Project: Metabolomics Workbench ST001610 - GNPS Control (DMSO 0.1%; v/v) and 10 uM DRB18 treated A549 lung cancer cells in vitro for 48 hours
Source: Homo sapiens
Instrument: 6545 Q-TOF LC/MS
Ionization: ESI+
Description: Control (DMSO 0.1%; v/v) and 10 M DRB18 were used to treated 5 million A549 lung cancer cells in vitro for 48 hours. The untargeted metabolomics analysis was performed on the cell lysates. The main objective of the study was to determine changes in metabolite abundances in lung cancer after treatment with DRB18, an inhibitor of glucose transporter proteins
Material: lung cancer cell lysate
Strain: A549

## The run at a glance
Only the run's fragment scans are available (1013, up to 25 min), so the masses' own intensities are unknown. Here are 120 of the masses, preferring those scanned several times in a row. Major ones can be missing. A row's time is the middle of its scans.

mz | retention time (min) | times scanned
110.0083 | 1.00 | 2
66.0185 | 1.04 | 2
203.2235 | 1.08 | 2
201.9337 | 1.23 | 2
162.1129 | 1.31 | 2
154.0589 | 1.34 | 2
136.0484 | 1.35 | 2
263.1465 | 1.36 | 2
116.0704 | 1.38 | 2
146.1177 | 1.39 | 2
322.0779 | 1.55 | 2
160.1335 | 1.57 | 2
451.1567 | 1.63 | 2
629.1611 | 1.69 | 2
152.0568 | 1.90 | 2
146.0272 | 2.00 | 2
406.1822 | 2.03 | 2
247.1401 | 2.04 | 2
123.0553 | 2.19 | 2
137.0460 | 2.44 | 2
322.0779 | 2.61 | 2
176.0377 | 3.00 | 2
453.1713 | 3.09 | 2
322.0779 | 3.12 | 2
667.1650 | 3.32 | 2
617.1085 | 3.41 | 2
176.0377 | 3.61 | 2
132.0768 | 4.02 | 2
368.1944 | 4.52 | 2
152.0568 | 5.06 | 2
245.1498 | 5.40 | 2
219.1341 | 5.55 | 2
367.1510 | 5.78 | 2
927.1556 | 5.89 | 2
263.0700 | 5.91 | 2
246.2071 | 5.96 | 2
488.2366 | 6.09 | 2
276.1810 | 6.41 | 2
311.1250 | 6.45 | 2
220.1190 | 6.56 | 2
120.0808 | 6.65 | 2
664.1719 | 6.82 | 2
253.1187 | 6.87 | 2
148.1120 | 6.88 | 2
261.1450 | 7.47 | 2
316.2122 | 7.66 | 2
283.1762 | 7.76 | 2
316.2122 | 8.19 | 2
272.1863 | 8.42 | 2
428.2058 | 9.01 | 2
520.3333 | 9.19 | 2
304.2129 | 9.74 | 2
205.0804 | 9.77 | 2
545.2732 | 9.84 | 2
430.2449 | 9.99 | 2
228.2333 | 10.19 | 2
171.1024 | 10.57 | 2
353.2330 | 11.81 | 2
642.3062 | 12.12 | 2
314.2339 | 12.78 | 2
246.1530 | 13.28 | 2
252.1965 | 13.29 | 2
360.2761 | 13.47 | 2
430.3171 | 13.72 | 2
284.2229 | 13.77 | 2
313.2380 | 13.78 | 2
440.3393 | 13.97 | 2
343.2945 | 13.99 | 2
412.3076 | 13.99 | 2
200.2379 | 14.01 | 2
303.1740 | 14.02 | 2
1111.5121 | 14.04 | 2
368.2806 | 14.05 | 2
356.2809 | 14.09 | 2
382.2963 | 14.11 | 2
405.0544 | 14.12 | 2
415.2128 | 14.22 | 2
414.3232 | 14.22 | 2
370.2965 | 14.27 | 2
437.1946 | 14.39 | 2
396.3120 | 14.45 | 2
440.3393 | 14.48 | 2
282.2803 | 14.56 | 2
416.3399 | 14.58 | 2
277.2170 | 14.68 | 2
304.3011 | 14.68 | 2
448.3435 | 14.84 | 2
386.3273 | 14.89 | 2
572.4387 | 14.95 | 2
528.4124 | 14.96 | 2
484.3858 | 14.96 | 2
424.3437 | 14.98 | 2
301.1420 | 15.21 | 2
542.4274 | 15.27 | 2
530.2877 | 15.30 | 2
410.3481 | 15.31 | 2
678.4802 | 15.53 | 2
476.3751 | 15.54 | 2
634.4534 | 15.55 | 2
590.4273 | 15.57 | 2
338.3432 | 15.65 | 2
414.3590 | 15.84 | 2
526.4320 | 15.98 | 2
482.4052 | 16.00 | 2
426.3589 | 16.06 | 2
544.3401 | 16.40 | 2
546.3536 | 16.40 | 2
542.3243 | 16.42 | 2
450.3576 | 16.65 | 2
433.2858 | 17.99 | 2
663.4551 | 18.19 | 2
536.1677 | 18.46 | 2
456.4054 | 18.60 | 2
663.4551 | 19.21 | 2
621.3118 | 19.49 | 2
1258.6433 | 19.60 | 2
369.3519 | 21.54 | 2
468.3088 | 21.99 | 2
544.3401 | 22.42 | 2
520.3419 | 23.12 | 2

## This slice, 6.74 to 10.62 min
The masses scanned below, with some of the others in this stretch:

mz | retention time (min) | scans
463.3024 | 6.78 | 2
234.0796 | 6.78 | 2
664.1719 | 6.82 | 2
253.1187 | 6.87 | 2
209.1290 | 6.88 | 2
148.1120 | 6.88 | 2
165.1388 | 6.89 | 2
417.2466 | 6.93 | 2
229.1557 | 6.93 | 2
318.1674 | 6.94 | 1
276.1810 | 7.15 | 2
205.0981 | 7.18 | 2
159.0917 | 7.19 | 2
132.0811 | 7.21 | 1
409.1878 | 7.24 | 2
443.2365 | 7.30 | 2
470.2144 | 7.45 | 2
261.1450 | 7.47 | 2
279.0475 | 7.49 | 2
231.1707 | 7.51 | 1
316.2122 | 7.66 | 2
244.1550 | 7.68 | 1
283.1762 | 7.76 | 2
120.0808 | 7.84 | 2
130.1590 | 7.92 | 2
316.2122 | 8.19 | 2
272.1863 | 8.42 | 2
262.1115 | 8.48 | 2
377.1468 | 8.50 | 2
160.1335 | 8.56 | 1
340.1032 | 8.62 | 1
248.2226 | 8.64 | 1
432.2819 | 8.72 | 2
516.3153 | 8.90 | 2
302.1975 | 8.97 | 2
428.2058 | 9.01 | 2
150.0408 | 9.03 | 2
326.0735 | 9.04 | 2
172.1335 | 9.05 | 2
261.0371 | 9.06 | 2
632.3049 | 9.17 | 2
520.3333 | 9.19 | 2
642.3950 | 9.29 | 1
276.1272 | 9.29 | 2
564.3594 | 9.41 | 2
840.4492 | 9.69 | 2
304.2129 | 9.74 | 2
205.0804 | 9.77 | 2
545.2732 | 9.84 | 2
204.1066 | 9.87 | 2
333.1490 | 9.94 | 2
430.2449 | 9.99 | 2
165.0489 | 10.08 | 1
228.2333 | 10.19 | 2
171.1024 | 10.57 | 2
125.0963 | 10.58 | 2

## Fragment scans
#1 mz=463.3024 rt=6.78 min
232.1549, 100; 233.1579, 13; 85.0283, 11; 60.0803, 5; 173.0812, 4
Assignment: Ion formula C22H43N2O8+; adduct and structure open. Confidence 0.97.
Annotated peaks: m/z 60.0803 C3H10N+; m/z 85.0283 C4H5O2+; m/z 232.1549 C11H22NO4+

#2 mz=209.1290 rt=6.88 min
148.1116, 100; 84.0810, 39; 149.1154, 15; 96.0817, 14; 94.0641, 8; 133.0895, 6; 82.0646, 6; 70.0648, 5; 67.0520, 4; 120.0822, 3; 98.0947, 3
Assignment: Ion formula C11H17N2O2+; adduct and structure open. Confidence 0.95.
Annotated peaks: m/z 70.0648 C4H8N+; m/z 82.0646 C5H8N+; m/z 84.0810 C5H10N+; m/z 94.0641 C6H8N+; m/z 96.0817 C6H10N+; m/z 148.1116 C10H14N+

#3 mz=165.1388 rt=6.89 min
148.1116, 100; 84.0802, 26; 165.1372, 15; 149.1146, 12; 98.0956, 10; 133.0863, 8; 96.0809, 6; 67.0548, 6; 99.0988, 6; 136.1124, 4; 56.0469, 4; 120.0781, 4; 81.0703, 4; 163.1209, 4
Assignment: C10H17N2+; most likely C10H16N2 as [M+H]+. No structure assigned. Confidence 0.86.
Ranked candidates for C10H16N2 [M+H]+: 2-(1-methylpyrrol-2-yl)piperidine, Cn1cccc1C1CCCCN1 0.07; 6-(pyrrolidin-2-ylidenemethyl)-2,3,4,5-tetrahydropyridine, C(=C1CCCN1)C1=NCCCC1 0.04; not listed 0.89
Annotated peaks: m/z 67.0548 C5H7+; m/z 84.0802 C5H10N+; m/z 96.0809 C6H10N+; m/z 98.0956 C6H12N+; m/z 136.1124 C9H14N+; m/z 148.1116 C10H14N+; m/z 165.1372 C10H17N2+ (precursor)

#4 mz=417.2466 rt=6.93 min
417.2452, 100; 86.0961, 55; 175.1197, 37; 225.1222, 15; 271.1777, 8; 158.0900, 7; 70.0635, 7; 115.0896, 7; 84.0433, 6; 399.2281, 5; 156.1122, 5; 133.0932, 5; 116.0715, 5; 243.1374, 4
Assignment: C17H33N6O6+; most likely C17H32N6O6 as [M+H]+. No structure assigned. Confidence 0.94.
Annotated peaks: m/z 86.0961 C5H12N+; m/z 116.0715 C5H10NO2+; m/z 156.1122 C7H14N3O+; m/z 175.1197 C6H15N4O2+; m/z 225.1222 C11H17N2O3+; m/z 417.2452 C17H33N6O6+ (precursor)

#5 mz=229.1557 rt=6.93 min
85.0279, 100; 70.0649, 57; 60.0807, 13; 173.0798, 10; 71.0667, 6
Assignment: Ion formula C11H21N2O3+; adduct and structure open. Confidence 0.98.
Annotated peaks: m/z 60.0807 C3H10N+; m/z 70.0649 C4H8N+; m/z 85.0279 C4H5O2+

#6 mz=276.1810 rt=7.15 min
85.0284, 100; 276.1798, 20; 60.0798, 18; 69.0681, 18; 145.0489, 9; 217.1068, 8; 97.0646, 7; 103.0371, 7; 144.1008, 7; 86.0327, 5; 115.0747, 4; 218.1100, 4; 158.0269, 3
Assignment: Level 3: CAR 6:0;O | C13H25NO5 | [M+H]+.
Annotated peaks: m/z 60.0798 C3H10N+; m/z 85.0284 C4H5O2+; m/z 97.0646 C6H9O+; m/z 115.0747 C6H11O2+; m/z 145.0489 C6H9O4+; m/z 217.1068 C10H17O5+; m/z 276.1798 C13H26NO5+ (precursor)

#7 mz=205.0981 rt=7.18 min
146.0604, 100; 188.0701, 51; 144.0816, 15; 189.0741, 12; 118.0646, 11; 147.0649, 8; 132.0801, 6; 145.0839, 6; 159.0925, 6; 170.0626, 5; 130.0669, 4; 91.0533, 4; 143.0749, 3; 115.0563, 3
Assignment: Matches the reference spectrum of Tryptophan. Formula C11H12N2O2, ion [M+H]+, structure NC(Cc1c[nH]c2ccccc12)C(=O)O. Ambiguous: O=C(O)CNCc1c[nH]c2ccccc12 fits too.
Annotated peaks: m/z 91.0533 C7H7+; m/z 118.0646 C8H8N+; m/z 132.0801 C9H10N+; m/z 144.0816 C10H10N+; m/z 146.0604 C9H8NO+; m/z 159.0925 C10H11N2+; m/z 188.0701 C11H10NO2+

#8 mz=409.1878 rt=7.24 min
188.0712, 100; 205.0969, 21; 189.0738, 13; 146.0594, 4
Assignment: Ion formula C22H25N4O4+; adduct and structure open. Confidence 0.99.
Annotated peaks: m/z 188.0712 C11H10NO2+; m/z 205.0969 C11H13N2O2+

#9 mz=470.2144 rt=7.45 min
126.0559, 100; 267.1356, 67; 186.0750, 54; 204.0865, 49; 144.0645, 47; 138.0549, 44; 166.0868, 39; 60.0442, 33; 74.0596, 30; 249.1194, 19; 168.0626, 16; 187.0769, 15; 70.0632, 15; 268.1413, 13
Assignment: C21H32N3O9+; most likely C21H31N3O9 as [M+H]+. No structure assigned. Confidence 0.97.
Ranked candidates for C21H31N3O9 [M+H]+: CC(=O)NC1C(OC(C)C(N)C(=O)NC(Cc2ccccc2)C(=O)O)OC(CO)C(O)C1O (in silico) 0.22; not listed 0.78
Annotated peaks: m/z 60.0442 C2H6NO+; m/z 74.0596 C3H8NO+; m/z 138.0549 C7H8NO2+; m/z 144.0645 C6H10NO3+; m/z 166.0868 C9H12NO2+; m/z 186.0750 C8H12NO4+; m/z 204.0865 C8H14NO5+

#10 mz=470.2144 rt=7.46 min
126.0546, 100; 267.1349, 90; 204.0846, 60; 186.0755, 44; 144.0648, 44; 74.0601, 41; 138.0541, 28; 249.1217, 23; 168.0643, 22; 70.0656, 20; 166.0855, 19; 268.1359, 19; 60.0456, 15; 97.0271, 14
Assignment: C21H32N3O9+; most likely C21H31N3O9 as [M+H]+. No structure assigned. Confidence 0.97.
Ranked candidates for C21H31N3O9 [M+H]+: CC(=O)NC1C(OC(C)C(N)C(=O)NC(Cc2ccccc2)C(=O)O)OC(CO)C(O)C1O (in silico) 0.22; not listed 0.78
Annotated peaks: m/z 70.0656 C4H8N+; m/z 74.0601 C3H8NO+; m/z 97.0271 C3H3N3O+•; m/z 126.0546 C6H8NO2+; m/z 138.0541 C7H8NO2+; m/z 144.0648 C6H10NO3+; m/z 166.0855 C9H12NO2+; m/z 168.0643 C8H10NO3+; m/z 186.0755 C8H12NO4+; m/z 249.1217 C13H17N2O3+; m/z 267.1349 C13H19N2O4+

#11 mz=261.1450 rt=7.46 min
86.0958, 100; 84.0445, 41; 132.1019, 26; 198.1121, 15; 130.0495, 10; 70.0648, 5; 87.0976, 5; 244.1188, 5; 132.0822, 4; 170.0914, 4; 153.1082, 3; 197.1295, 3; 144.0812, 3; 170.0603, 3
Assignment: [M+H]+ of C11H20N2O5. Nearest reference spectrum gamma-Glutamylleucine, C(N)(CCC(O)=NC(CC(C)C)C(=O)O)C(=O)O; the fit is partial, so an isomer is as likely.
Annotated peaks: m/z 84.0445 C4H6NO+; m/z 86.0958 C5H12N+; m/z 130.0495 C5H8NO3+; m/z 132.1019 C6H14NO2+; m/z 198.1121 C10H16NO3+; m/z 244.1188 C11H18NO5+

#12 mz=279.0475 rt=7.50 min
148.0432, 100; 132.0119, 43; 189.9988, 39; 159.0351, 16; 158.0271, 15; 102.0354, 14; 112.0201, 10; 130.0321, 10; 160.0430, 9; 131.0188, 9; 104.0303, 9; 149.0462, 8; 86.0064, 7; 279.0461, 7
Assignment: C9H15N2O4S2+; most likely C9H14N2O4S2 as [M+H]+. No structure assigned. Confidence 0.73.
Ranked candidates for C9H14N2O4S2 [M+H]+: O=C(O)C1CSC(CC2NC(C(=O)O)CS2)N1 (in silico) 0.15; not listed 0.85
Annotated peaks: m/z 86.0064 C3H4NS+; m/z 130.0321 C5H8NOS+; m/z 132.0119 C4H6NO2S+; m/z 148.0432 C5H10NO2S+; m/z 158.0271 C6H8NO2S+; m/z 160.0430 C6H10NO2S+; m/z 189.9988 C6H8NO2S2+; m/z 279.0461 C9H15N2O4S2+ (precursor)

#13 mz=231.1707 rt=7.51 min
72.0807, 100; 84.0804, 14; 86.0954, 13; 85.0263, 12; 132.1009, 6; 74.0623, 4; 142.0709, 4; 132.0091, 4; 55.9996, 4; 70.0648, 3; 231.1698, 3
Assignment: Ion formula probably C11H23N2O3+. This spectrum alone may not be enough to confirm it. Confidence 0.68.
Annotated peaks: m/z 72.0807 C4H10N+; m/z 84.0804 C5H10N+; m/z 86.0954 C5H12N+; m/z 132.1009 C6H14NO2+; m/z 231.1698 C11H23N2O3+ (precursor)

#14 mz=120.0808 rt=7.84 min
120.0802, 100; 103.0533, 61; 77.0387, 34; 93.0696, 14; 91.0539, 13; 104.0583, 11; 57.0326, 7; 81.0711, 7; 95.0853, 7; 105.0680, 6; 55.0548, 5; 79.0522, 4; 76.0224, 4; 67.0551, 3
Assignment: Ion formula C8H10N+; adduct and structure open. Confidence 1.00.
Annotated peaks: m/z 55.0548 C4H7+; m/z 67.0551 C5H7+; m/z 77.0387 C6H5+; m/z 91.0539 C7H7+; m/z 93.0696 C7H9+; m/z 103.0533 C8H7+; m/z 120.0802 C8H10N+ (precursor)

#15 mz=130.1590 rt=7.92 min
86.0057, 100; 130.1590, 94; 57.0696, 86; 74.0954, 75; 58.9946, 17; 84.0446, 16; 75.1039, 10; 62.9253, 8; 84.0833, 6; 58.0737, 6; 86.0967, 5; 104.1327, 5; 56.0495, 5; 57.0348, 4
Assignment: Ion formula C8H20N+; adduct and structure open. Confidence 0.98.
Annotated peaks: m/z 57.0696 C4H9+; m/z 74.0954 C4H12N+; m/z 86.0967 C5H12N+; m/z 130.1590 C8H20N+ (precursor)

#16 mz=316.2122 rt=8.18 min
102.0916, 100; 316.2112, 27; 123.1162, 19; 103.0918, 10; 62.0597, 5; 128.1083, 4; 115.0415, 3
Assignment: C16H30NO5+; most likely C16H29NO5 as [M+H]+. No structure assigned. Confidence 0.91.
Ranked candidates for C16H29NO5 [M+H]+: COC(=O)CCC(=O)OCCN1C(C)(C)CC(O)CC1(C)C 0.11; CC1(C)CC(OC(=O)CCCC(=O)O)CC(C)(C)N1CCO (in silico) 0.03; COC(=O)CCC(=O)OC1CC(C)(C)N(CCO)C(C)(C)C1 (in silico) 0.03; not listed 0.83
Annotated peaks: m/z 62.0597 C2H8NO+; m/z 102.0916 C5H12NO+; m/z 123.1162 C9H15+; m/z 316.2112 C16H30NO5+ (precursor)

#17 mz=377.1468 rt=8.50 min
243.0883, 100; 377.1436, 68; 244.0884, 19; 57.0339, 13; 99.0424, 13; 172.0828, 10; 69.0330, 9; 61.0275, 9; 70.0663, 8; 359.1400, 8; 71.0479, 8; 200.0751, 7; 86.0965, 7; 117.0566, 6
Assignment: C17H20N4O6, [M+H]+: Riboflavin or an isomer (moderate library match). Cc1cc2nc3c(=O)[nH]c(=O)nc-3n(CC(O)C(O)C(O)CO)c2cc1C.
Annotated peaks: m/z 57.0339 C3H5O+; m/z 61.0275 C2H5O2+; m/z 69.0330 C4H5O+; m/z 243.0883 C12H11N4O2+; m/z 377.1436 C17H21N4O6+ (precursor)

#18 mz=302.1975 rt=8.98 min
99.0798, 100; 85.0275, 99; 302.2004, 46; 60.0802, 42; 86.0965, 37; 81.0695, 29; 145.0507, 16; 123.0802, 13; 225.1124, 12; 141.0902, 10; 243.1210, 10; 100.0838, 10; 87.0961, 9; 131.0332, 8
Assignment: [M+H]+ of CAR 8:1;O, C15H27NO5 (rule-based lipid annotation).
Annotated peaks: m/z 60.0802 C3H10N+; m/z 81.0695 C6H9+; m/z 85.0275 C4H5O2+; m/z 86.0965 C5H12N+; m/z 99.0798 C6H11O+; m/z 123.0802 C8H11O+; m/z 131.0332 C5H7O4+; m/z 141.0902 C8H13O2+; m/z 225.1124 C12H17O4+; m/z 243.1210 C12H19O5+

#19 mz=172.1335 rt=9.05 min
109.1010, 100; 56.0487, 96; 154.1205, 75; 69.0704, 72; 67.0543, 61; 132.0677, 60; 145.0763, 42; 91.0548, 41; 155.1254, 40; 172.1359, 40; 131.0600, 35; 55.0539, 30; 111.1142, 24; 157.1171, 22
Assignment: C9H18NO2+; most likely C9H17NO2 as [M+H]+. No structure assigned.

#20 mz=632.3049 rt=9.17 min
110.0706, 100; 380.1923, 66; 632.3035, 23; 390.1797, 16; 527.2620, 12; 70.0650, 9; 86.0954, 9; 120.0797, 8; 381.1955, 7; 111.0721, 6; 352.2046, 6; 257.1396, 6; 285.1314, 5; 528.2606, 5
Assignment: C29H42N7O9+; most likely C29H41N7O9 as [M+H]+. No structure assigned. Confidence 0.97.
Annotated peaks: m/z 70.0650 C4H8N+; m/z 86.0954 C5H12N+; m/z 110.0706 C5H8N3+; m/z 120.0797 C8H10N+; m/z 390.1797 C23H24N3O3+; m/z 527.2620 C26H35N6O6+; m/z 632.3035 C29H42N7O9+ (precursor)

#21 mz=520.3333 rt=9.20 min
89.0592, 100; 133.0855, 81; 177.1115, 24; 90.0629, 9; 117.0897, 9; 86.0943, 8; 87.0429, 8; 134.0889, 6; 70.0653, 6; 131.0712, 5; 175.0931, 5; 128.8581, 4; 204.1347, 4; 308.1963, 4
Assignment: Ion formula C22H50NO12+; adduct and structure open. Confidence 0.98. Likely class: Organooxygen compounds.
Annotated peaks: m/z 89.0592 C4H9O2+; m/z 131.0712 C6H11O3+; m/z 133.0855 C6H13O3+; m/z 177.1115 C8H17O4+

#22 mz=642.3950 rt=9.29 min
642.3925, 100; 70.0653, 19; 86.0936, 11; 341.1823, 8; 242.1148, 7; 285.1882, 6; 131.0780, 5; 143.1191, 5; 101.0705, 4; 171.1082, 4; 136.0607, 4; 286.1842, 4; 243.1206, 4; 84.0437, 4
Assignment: Fragments with one fitting formula: 101.0705 C4H9N2O+, 84.0437 C4H6NO+, 70.0653 C4H8N+.

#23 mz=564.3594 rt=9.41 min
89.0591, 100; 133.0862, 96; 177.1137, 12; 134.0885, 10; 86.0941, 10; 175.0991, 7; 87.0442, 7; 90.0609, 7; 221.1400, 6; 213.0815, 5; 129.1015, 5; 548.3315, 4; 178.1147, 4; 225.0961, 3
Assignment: dodecaethylene glycol, OCCOCCOCCOCCOCCOCCOCCOCCOCCOCCOCCOCCO; C24H50O13, [M+NH4]+. No standard was run. Confidence 0.93.
Ranked candidates for C24H50O13 [M+NH4]+: dodecaethylene glycol, OCCOCCOCCOCCOCCOCCOCCOCCOCCOCCOCCOCCO 0.93; not listed 0.07
Annotated peaks: m/z 87.0442 C4H7O2+; m/z 89.0591 C4H9O2+ from *CCOCCO; m/z 133.0862 C6H13O3+ from *CCOCCOCCO; m/z 177.1137 C11H15NO+•

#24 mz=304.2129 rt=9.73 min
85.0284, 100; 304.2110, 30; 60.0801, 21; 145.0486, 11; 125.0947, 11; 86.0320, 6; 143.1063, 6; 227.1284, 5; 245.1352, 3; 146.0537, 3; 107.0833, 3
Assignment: Fragments are those of a acylcarnitine. Mass fits CAR 8:0;O, C15H29NO5, as [M+H]+.
Annotated peaks: m/z 60.0801 C3H10N+; m/z 85.0284 C4H5O2+; m/z 143.1063 C8H15O2+; m/z 145.0486 C6H9O4+; m/z 227.1284 C12H19O4+; m/z 304.2110 C15H30NO5+ (precursor)

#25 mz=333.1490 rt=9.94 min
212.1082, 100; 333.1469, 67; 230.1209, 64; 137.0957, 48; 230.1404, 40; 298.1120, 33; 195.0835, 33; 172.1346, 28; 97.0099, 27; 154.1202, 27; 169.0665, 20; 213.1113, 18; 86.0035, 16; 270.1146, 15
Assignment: C14H25N2O5S+; most likely C14H24N2O5S as [M+H]+. No structure assigned. Confidence 0.86.
Ranked candidates for C14H24N2O5S [M+H]+: O=C(O)CCCCCCCC1NC(C(=O)NCC(=O)O)CS1 (in silico) 0.17; not listed 0.83
Annotated peaks: m/z 97.0099 C5H5S+; m/z 137.0957 C9H13O+; m/z 195.0835 C11H15OS+; m/z 230.1209 C11H20NO2S+; m/z 230.1404 C14H18N2O+•; m/z 270.1146 C13H20NO3S+; m/z 298.1120 C14H20NO4S+; m/z 333.1469 C14H25N2O5S+ (precursor)

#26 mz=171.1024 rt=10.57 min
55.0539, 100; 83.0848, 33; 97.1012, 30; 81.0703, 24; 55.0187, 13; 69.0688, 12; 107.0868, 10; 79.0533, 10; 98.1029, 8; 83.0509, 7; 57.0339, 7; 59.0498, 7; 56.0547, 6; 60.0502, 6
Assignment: C9H15O3+; most likely C9H14O3 as [M+H]+. No structure assigned. Confidence 0.74.
Annotated peaks: m/z 55.0187 C3H3O+; m/z 55.0539 C4H7+; m/z 57.0339 C3H5O+; m/z 59.0498 C3H7O+; m/z 69.0688 C5H9+; m/z 79.0533 C6H7+; m/z 81.0703 C6H9+; m/z 83.0848 C6H11+; m/z 97.1012 C7H13+

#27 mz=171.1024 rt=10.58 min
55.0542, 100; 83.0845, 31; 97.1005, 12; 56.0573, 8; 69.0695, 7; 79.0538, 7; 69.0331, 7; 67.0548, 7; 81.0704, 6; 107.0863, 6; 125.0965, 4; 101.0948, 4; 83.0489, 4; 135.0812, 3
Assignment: Ion formula C9H15O3+; adduct and structure open. Confidence 1.00.
Annotated peaks: m/z 55.0542 C4H7+; m/z 67.0548 C5H7+; m/z 69.0331 C4H5O+; m/z 69.0695 C5H9+; m/z 79.0538 C6H7+; m/z 81.0704 C6H9+; m/z 83.0845 C6H11+; m/z 97.1005 C7H13+; m/z 107.0863 C8H11+

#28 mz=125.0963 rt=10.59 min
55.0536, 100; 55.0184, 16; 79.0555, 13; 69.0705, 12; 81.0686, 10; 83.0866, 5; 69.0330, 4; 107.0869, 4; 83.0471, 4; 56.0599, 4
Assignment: Ion formula C8H13O+; adduct and structure open. Confidence 0.99.
Ranked candidates: CCCC1CCCC(=O)O1 as [M+H-H2O]+ 0.13; gamma-Octanolactone, CCCCC1CCC(=O)O1 as [M+H-H2O]+ 0.06; 3-methylhepta-2,5-dien-4-one, CC=CC(=O)C(C)=CC as [M+H]+ 0.04; 4-hydroxyoct-1-en-3-one, C=CC(=O)C(O)CCCC as [M+H-H2O]+ 0.04; not listed 0.73
Annotated peaks: m/z 55.0184 C3H3O+; m/z 55.0536 C4H7+; m/z 69.0330 C4H5O+; m/z 69.0705 C5H9+

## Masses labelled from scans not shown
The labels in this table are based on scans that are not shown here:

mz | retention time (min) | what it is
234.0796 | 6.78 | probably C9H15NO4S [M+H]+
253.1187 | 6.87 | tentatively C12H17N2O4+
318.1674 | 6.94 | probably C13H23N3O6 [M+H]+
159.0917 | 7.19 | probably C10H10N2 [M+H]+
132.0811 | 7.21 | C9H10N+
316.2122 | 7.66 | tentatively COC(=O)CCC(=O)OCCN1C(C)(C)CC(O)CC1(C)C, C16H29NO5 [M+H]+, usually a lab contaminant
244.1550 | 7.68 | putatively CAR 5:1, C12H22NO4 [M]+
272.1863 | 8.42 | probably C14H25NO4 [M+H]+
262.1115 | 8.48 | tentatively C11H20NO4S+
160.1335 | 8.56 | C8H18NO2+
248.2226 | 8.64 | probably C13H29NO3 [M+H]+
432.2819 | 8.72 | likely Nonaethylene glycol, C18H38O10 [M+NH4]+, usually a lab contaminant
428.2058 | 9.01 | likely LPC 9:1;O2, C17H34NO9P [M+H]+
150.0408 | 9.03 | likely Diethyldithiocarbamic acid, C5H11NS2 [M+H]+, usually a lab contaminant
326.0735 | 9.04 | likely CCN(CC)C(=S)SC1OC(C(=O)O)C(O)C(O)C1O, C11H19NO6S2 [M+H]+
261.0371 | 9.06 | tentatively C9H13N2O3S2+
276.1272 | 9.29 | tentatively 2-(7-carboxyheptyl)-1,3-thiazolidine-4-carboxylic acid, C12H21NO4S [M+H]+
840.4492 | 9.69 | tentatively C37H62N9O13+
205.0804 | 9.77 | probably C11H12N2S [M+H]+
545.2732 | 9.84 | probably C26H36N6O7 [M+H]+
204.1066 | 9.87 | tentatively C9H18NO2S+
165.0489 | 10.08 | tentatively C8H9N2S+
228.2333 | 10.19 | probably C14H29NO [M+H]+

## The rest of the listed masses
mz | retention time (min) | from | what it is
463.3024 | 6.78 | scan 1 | C22H43N2O8+
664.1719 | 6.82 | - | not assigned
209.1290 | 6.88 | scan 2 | C11H17N2O2+
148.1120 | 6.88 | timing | probably [M+H-NH3]+ of the molecule that gives 165.1388 (C10H16N2)
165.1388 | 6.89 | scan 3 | probably C10H16N2 [M+H]+
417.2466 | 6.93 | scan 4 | probably C17H32N6O6 [M+H]+
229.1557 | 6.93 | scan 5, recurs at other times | C11H21N2O3+ (perhaps background, or a peak's tail)
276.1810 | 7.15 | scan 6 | CAR 6:0;O, C13H25NO5 [M+H]+
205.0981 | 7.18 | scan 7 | putatively Tryptophan or an isomer, C11H12N2O2 [M+H]+
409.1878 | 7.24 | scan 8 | C22H25N4O4+
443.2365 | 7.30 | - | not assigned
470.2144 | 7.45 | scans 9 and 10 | probably C21H31N3O9 [M+H]+
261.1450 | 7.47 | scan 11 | tentatively gamma-Glutamylleucine or an isomer, C11H20N2O5 [M+H]+
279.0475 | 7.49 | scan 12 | probably C9H14N2O4S2 [M+H]+
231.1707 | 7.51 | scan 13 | tentatively C11H23N2O3+
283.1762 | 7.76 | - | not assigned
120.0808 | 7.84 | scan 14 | C8H10N+
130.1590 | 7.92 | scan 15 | C8H20N+
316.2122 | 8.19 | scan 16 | probably C16H29NO5 [M+H]+
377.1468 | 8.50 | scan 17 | tentatively Riboflavin or an isomer, C17H20N4O6 [M+H]+
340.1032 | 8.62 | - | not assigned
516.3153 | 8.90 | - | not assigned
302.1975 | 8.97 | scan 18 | CAR 8:1;O, C15H27NO5 [M+H]+
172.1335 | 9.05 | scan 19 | probably C9H17NO2 [M+H]+
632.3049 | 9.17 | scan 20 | probably C29H41N7O9 [M+H]+
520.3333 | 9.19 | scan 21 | C22H50NO12+
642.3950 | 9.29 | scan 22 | not assigned
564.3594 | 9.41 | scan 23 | dodecaethylene glycol, C24H50O13 [M+NH4]+, usually a lab contaminant
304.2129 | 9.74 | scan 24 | CAR 8:0;O, C15H29NO5 [M+H]+
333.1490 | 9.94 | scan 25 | probably C14H24N2O5S [M+H]+
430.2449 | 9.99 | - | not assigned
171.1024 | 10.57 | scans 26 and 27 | probably C9H14O3 [M+H]+
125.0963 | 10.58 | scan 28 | C8H13O+

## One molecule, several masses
- At 6.89 min, 2 masses probably come from one molecule, C10H16N2: 165.1388 [M+H]+ and 148.1120 [M+H-NH3]+.